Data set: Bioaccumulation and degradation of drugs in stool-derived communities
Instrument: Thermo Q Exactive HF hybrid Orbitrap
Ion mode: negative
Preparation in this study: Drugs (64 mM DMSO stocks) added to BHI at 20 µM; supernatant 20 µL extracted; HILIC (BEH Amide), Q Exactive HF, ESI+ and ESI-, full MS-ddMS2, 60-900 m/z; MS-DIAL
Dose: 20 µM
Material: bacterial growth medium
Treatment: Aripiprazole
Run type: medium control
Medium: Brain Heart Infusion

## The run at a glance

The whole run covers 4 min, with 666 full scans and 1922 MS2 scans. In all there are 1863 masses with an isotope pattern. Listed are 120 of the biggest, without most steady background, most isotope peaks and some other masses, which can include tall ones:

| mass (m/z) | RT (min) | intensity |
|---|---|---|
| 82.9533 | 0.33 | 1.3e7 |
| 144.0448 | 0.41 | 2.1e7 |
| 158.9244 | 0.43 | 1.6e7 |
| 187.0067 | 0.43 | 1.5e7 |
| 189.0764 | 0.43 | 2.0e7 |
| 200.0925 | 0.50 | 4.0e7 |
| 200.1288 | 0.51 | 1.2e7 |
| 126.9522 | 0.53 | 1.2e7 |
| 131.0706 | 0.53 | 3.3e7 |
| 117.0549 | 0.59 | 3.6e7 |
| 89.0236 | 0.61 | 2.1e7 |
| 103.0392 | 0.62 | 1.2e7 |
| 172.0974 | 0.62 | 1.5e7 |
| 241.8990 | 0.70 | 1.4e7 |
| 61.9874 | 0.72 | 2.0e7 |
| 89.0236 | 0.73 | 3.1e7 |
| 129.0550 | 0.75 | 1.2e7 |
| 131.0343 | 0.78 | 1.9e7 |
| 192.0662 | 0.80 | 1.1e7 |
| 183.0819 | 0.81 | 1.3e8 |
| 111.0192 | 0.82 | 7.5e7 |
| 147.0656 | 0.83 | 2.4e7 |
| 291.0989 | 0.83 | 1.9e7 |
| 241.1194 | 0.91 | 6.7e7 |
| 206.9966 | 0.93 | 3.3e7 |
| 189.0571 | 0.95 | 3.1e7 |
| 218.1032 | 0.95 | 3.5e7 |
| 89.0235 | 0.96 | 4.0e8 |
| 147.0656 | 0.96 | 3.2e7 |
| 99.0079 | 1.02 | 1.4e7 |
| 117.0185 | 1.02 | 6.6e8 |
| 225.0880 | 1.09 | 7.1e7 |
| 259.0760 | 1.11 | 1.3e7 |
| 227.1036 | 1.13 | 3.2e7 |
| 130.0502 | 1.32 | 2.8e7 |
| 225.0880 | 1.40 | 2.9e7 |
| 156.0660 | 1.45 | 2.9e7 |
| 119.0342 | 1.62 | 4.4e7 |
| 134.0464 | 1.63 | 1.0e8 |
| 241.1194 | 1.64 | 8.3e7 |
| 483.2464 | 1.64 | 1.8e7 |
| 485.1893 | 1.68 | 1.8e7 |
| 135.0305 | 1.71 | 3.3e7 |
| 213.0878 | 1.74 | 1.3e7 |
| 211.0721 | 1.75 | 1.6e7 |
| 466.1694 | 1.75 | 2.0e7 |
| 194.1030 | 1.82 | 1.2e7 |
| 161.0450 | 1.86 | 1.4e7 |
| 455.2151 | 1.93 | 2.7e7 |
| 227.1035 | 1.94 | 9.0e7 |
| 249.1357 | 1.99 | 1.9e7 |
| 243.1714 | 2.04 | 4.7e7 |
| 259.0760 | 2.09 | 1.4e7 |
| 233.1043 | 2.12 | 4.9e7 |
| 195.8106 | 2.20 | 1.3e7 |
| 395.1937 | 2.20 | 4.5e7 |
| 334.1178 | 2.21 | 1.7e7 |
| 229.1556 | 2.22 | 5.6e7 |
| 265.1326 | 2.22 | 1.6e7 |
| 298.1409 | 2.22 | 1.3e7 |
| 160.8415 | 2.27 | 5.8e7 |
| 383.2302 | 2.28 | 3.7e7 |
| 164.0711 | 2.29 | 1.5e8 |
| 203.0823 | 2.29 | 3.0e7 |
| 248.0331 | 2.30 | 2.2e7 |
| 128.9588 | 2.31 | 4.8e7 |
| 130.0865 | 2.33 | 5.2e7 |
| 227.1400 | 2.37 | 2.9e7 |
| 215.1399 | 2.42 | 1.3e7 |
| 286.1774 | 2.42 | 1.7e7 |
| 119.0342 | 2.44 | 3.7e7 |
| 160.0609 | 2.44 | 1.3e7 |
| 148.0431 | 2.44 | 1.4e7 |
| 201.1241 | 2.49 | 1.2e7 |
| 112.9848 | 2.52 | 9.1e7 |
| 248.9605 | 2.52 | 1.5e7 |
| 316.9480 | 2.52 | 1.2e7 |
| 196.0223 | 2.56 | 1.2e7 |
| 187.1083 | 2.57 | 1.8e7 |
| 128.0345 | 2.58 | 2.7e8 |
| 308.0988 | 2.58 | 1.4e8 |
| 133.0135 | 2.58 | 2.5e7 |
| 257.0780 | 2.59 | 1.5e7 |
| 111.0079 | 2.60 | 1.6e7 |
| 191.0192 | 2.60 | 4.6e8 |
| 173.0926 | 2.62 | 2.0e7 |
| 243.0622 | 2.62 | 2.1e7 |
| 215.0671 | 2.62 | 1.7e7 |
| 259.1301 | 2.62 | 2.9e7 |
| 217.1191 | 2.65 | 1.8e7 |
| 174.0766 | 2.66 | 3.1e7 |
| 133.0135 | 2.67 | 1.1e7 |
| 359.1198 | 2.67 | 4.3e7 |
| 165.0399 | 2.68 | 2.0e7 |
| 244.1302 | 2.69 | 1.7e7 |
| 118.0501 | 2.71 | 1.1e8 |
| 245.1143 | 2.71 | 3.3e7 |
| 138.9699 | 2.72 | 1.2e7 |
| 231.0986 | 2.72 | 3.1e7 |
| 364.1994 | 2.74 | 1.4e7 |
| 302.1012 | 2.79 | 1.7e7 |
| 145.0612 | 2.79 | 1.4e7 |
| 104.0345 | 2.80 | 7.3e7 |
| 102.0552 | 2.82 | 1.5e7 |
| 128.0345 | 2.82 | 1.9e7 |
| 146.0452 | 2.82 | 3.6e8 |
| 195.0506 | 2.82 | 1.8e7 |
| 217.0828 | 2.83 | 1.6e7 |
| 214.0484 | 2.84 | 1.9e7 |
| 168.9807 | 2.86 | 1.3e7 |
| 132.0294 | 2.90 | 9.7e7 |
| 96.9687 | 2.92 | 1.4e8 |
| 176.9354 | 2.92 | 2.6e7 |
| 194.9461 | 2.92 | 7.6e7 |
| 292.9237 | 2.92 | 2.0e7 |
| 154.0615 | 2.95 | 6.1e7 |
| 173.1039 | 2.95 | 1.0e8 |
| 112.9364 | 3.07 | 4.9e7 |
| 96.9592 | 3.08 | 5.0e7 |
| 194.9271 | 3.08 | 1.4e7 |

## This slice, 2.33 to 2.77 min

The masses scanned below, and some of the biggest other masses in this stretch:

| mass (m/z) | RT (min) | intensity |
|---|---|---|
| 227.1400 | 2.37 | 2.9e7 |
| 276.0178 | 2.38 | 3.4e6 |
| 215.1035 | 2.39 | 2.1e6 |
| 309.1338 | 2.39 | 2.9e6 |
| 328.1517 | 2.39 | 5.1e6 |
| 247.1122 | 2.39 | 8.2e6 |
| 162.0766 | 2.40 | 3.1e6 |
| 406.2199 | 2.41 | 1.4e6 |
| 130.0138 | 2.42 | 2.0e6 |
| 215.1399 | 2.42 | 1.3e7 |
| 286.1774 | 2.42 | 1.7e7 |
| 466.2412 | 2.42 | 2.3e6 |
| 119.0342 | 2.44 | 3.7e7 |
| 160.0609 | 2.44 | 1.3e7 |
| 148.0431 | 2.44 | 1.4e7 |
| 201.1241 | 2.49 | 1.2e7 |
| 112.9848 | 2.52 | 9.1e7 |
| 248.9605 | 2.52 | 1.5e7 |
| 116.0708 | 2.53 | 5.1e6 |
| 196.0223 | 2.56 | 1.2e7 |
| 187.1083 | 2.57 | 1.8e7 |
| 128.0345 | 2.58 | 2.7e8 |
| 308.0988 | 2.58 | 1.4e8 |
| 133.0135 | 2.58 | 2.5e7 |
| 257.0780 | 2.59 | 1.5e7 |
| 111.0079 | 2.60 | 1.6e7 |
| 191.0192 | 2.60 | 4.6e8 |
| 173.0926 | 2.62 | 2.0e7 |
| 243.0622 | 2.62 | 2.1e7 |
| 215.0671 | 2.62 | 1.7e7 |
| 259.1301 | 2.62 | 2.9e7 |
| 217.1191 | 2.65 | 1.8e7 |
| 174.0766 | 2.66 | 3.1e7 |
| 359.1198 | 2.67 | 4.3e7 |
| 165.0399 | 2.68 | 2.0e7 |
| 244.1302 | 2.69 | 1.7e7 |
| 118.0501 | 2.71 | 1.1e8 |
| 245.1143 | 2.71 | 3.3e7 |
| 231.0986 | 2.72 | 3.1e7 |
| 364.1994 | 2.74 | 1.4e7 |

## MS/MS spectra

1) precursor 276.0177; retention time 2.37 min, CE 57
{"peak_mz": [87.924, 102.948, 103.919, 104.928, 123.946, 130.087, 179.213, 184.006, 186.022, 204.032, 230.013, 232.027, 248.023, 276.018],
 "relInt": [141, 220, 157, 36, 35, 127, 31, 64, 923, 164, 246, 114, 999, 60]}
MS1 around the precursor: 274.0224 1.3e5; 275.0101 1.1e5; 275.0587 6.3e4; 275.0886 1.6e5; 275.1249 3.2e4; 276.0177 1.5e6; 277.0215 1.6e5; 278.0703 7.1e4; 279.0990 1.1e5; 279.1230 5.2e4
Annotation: Ion formula probably C9H10NO7S-.
Fragment ions:
  184.006 C7H6NO3S- (loss of C2H4O4)
  186.022 C7H8NO3S- (loss of C2H2O4)
  204.032 C7H10NO4S- (loss of C2O3)
  230.013 C8H8NO5S- (loss of CH2O2)
  232.027 C8H10NO5S- (loss of CO2)
  248.023 C8H10NO6S- (loss of CO)
  276.018 C9H10NO7S- (precursor)

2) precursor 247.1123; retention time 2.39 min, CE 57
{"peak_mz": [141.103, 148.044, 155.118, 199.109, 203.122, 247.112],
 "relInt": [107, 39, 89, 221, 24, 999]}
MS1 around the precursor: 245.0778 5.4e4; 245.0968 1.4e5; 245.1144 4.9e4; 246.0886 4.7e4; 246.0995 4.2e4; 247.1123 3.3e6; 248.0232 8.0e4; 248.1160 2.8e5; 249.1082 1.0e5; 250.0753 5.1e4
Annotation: Likely CSCCC(NC(=O)C(N)C(C)C)C(=O)O or a close isomer (C10H20N2O3S, [M-H]-). Class: Carboxylic acids and derivatives.
Fragment ions:
  141.103 C7H13N2O-
  148.044 C5H10NO2S- (loss of C5H9NO)
  155.118 C8H15N2O- (loss of C2H4O2S)
  199.109 C9H15N2O3- (loss of CH4S)
  203.122 C9H19N2OS- (loss of CO2)
  247.112 C10H19N2O3S- (precursor)

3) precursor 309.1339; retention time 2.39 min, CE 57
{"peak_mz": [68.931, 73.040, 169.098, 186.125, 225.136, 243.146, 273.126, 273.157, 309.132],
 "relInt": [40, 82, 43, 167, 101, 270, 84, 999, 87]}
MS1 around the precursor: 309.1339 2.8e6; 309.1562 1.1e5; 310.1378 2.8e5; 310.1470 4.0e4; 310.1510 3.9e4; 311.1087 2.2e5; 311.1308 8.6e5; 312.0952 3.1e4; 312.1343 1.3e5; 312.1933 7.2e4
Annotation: Ion C11H22ClN4O4-, likely [M+Cl]- of C11H22N4O4; structure open.
Chance of each structure for C11H22N4O4 [M+Cl]-:
  CC(C)CC(NC(=O)C(N)CO)C(=O)NCC(N)=O 0.15
  CCC(C)C(NC(=O)C(N)CO)C(=O)NCC(N)=O (in silico) 0.06
  not listed 0.79
Fragment ions:
  73.040 C2H5N2O-
  169.098 C8H13N2O2-
  243.146 C10H19N4O3- (loss of CH3ClO)
  273.157 C11H21N4O4- (loss of HCl)
  309.132 C11H22ClN4O4- (precursor)

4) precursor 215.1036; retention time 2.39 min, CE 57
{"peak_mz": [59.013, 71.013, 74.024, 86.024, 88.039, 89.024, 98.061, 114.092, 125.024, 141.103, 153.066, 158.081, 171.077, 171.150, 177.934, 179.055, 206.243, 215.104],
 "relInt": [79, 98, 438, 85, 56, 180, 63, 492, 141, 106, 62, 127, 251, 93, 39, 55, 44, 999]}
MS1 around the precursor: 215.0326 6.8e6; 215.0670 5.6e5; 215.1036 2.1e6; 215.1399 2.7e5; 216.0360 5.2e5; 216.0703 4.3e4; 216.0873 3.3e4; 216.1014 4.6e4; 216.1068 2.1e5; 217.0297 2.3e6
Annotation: Ion C9H15N2O4-, likely [M-H]- of C9H16N2O4; structure open. Class: Carboxylic acids and derivatives. The spectrum may be mixed.
Fragment ions:
  59.013 C2H3O2-
  71.013 C3H3O2-
  74.024 C2H4NO2-
  86.024 C3H4NO2-
  88.039 C3H6NO2-
  89.024 C3H5O3-
  98.061 C5H8NO-
  114.092 C6H12NO-
  125.024 C6H5O3- (loss of C3H10N2O)
  141.103 C7H13N2O- (loss of C2H2O3)
  153.066 C7H9N2O2- (loss of C2H6O2)
  158.081 C7H12NO3- (loss of C2H3NO)
  171.077 C7H11N2O3- (loss of C2H4O)
  215.104 C9H15N2O4- (precursor)

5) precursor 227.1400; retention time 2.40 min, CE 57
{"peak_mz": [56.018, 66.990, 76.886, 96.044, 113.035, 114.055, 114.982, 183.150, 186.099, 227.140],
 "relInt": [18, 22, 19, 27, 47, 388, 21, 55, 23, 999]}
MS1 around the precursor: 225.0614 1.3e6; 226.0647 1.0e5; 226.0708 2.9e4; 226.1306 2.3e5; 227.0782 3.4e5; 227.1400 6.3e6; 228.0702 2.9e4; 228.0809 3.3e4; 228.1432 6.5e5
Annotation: Likely Leucylproline, CC(C)CC(N)C(=O)N1CCCC1C(=O)O or a close isomer (C11H20N2O3, [M-H]-).
Fragment ions:
  96.044 C5H6NO-
  113.035 C4H5N2O2-
  114.055 C5H8NO2-
  183.150 C10H19N2O- (loss of CO2)
  227.140 C11H19N2O3- (precursor)

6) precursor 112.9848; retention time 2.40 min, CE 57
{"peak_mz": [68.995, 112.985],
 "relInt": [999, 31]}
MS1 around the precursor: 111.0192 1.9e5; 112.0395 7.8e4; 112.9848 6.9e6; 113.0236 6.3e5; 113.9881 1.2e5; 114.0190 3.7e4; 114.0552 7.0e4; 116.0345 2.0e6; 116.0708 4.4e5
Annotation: [M-H]- of C2HF3O2, probably Trifluoroacetic acid, O=C(O)C(F)(F)F. Class: Carboxylic acids and derivatives. A better scan would help confirm this.
Chance of each structure for C2HF3O2 [M-H]-:
  Trifluoroacetic acid, O=C(O)C(F)(F)F 0.77
  not listed 0.23
Fragment ions:
  68.995 CF3- (loss of CO2)
  112.985 C2F3O2- (precursor)

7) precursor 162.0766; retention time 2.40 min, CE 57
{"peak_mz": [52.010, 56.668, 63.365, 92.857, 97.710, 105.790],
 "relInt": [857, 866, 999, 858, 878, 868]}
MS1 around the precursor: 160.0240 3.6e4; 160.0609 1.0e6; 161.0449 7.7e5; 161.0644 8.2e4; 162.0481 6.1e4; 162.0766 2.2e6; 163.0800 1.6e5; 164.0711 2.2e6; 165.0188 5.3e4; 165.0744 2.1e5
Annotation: Ion formula probably C6H12NO4-. Another ion of the same compound would help confirm this. Much of the strong signal is not assigned to this ion.

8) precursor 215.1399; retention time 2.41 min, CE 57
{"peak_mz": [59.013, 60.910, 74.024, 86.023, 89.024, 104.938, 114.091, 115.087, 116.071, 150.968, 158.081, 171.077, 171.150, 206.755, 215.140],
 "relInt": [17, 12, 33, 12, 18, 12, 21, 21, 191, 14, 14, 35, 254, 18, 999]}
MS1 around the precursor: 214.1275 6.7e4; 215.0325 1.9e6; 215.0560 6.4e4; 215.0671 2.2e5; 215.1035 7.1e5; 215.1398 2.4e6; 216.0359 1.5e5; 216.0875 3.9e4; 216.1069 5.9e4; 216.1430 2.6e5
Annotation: [M-H]- of C10H20N2O3; a weak lead is Valylvaline, CC(C)C(N)C(=O)NC(C(=O)O)C(C)C or something close to it. Class: Carboxylic acids and derivatives. The spectrum may be mixed.
Fragment ions:
  59.013 C2H3O2-
  74.024 C2H4NO2-
  86.023 C3H4NO2-
  89.024 C3H5O3-
  114.091 C6H12NO-
  115.087 C5H11N2O-
  116.071 C5H10NO2- (loss of C5H9NO)
  158.081 C7H12NO3- (loss of C3H7N)
  171.077 C7H11N2O3- (loss of C3H8)
  171.150 C9H19N2O- (loss of CO2)
  215.140 C10H19N2O3- (precursor)

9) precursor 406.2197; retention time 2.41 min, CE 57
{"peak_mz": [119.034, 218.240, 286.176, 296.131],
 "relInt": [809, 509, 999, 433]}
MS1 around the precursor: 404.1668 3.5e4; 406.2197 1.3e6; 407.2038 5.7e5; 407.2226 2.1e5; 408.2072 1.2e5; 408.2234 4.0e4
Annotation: Ion formula probably C15H37NO9P-. A better scan would help confirm this.
Fragment ions:
  119.034 C4H7O4-
  286.176 C11H29NO5P-

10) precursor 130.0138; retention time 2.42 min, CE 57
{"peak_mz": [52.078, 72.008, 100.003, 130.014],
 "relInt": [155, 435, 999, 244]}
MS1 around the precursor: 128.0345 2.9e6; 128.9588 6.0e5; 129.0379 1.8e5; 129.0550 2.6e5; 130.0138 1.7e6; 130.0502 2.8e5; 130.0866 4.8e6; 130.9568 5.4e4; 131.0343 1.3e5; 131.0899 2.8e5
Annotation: Ion C4H4NO4-, likely [M-H]- of C4H5NO4; structure open. The spectrum may be mixed.
Fragment ions:
  72.008 C2H2NO2- (loss of C2H2O2)
  100.003 C3H2NO3- (loss of CH2O)
  130.014 C4H4NO4- (precursor)

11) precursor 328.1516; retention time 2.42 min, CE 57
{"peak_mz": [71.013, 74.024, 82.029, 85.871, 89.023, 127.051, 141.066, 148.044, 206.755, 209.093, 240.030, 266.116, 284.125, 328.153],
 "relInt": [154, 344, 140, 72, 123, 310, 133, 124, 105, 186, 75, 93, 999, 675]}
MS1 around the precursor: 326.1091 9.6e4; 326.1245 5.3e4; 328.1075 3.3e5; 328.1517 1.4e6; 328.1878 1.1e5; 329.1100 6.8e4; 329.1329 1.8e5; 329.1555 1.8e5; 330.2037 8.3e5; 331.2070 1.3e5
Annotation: Reads as metal adduct ion.

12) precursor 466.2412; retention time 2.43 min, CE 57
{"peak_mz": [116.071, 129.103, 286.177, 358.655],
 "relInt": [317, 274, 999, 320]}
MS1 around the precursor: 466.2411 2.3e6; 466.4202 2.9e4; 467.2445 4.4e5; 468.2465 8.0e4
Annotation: Ion formula probably C17H41NO11P-. Another ion of the same compound would help confirm this.
Fragment ions:
  116.071 C5H10NO2-
  286.177 C11H29NO5P-

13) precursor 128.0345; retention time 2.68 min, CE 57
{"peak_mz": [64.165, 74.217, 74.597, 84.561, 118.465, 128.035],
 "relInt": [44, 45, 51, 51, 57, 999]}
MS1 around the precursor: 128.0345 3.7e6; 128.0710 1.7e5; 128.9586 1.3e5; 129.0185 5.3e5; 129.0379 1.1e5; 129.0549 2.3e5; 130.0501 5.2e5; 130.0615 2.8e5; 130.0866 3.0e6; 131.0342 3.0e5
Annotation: Ion formula C5H6NO3-; adduct and structure open. A better scan would help confirm this.

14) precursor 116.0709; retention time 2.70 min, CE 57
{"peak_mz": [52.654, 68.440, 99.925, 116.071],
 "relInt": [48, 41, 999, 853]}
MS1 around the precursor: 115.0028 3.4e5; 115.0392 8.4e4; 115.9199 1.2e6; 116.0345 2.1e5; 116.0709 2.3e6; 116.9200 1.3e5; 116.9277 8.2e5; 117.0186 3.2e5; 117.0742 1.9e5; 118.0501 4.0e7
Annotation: Ion formula C5H10NO2-; adduct and structure open. A better scan would help confirm this.

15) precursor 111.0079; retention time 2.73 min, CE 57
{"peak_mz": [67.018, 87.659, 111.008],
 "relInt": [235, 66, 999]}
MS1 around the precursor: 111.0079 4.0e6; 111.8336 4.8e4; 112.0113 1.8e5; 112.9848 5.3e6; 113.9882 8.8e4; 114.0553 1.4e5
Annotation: Ion C5H3O3-, likely [M-H]- of C5H4O3; structure open. A better scan would help confirm this.
Chance of each structure for C5H4O3 [M-H]-:
  3-Furoic acid, O=C(O)c1ccoc1 0.32
  2-Furoic acid, O=C(O)c1ccco1 0.06
  4-hydroxy-5-methylidenefuran-2-one, C=C1OC(=O)C=C1O 0.04
  not listed 0.58
Fragment ions:
  67.018 C4H3O- (loss of CO2)
  111.008 C5H3O3- (precursor)

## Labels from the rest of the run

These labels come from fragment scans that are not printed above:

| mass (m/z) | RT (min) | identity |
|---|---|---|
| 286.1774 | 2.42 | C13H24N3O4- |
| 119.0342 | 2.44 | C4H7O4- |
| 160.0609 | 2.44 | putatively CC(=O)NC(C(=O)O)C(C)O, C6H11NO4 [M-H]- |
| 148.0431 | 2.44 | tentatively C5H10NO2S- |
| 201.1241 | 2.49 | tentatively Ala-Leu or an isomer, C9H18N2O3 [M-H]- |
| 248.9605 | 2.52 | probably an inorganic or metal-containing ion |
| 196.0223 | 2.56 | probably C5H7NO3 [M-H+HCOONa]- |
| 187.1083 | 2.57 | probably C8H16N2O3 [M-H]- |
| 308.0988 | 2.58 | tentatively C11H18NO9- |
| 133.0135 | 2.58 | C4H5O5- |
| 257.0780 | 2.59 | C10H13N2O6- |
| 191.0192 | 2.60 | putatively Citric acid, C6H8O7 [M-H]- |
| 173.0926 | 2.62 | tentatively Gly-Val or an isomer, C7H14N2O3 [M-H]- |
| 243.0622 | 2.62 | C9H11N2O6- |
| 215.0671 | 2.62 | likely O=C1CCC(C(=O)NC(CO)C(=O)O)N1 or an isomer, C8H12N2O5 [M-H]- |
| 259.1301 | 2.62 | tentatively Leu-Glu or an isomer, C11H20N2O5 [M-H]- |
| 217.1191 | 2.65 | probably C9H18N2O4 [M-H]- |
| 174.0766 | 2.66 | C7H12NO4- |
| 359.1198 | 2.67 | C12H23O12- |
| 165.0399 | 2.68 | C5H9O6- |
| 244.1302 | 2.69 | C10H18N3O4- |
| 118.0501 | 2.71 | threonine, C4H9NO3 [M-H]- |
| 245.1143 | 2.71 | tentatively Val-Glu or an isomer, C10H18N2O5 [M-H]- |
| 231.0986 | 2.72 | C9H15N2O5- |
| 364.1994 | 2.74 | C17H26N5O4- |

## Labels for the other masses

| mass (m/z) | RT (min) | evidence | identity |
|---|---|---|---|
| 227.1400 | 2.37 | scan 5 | likely Leucylproline or an isomer, C11H20N2O3 [M-H]- |
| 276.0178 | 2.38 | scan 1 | tentatively C9H10NO7S- |
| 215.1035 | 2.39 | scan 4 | probably C9H16N2O4 [M-H]- (the spectrum may be mixed) |
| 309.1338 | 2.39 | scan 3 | probably C11H22N4O4 [M+Cl]- |
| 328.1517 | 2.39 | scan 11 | probably a metal adduct ion |
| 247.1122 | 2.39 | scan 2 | likely CSCCC(NC(=O)C(N)C(C)C)C(=O)O or an isomer, C10H20N2O3S [M-H]- |
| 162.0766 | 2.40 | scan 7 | tentatively C6H12NO4- (the spectrum may be mixed) |
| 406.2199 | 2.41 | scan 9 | tentatively C15H37NO9P- |
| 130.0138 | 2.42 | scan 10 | probably C4H5NO4 [M-H]- (the spectrum may be mixed) |
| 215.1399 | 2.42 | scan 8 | tentatively Valylvaline or an isomer, C10H20N2O3 [M-H]- (the spectrum may be mixed) |
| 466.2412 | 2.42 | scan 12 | tentatively C17H41NO11P- |
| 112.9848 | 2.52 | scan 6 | likely Trifluoroacetic acid, C2HF3O2 [M-H]-, usually a lab contaminant |
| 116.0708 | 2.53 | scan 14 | probably C5H10NO2- |
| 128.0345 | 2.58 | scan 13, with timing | probably [M-H]- of the molecule that gives 196.0223 (C5H7NO3) |
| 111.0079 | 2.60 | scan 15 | probably C5H4O3 [M-H]- |

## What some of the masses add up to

- At 2.56 min, 2 masses probably come from one molecule, C5H7NO3: 196.0223 [M-H+HCOONa]- and 128.0345 [M-H]-.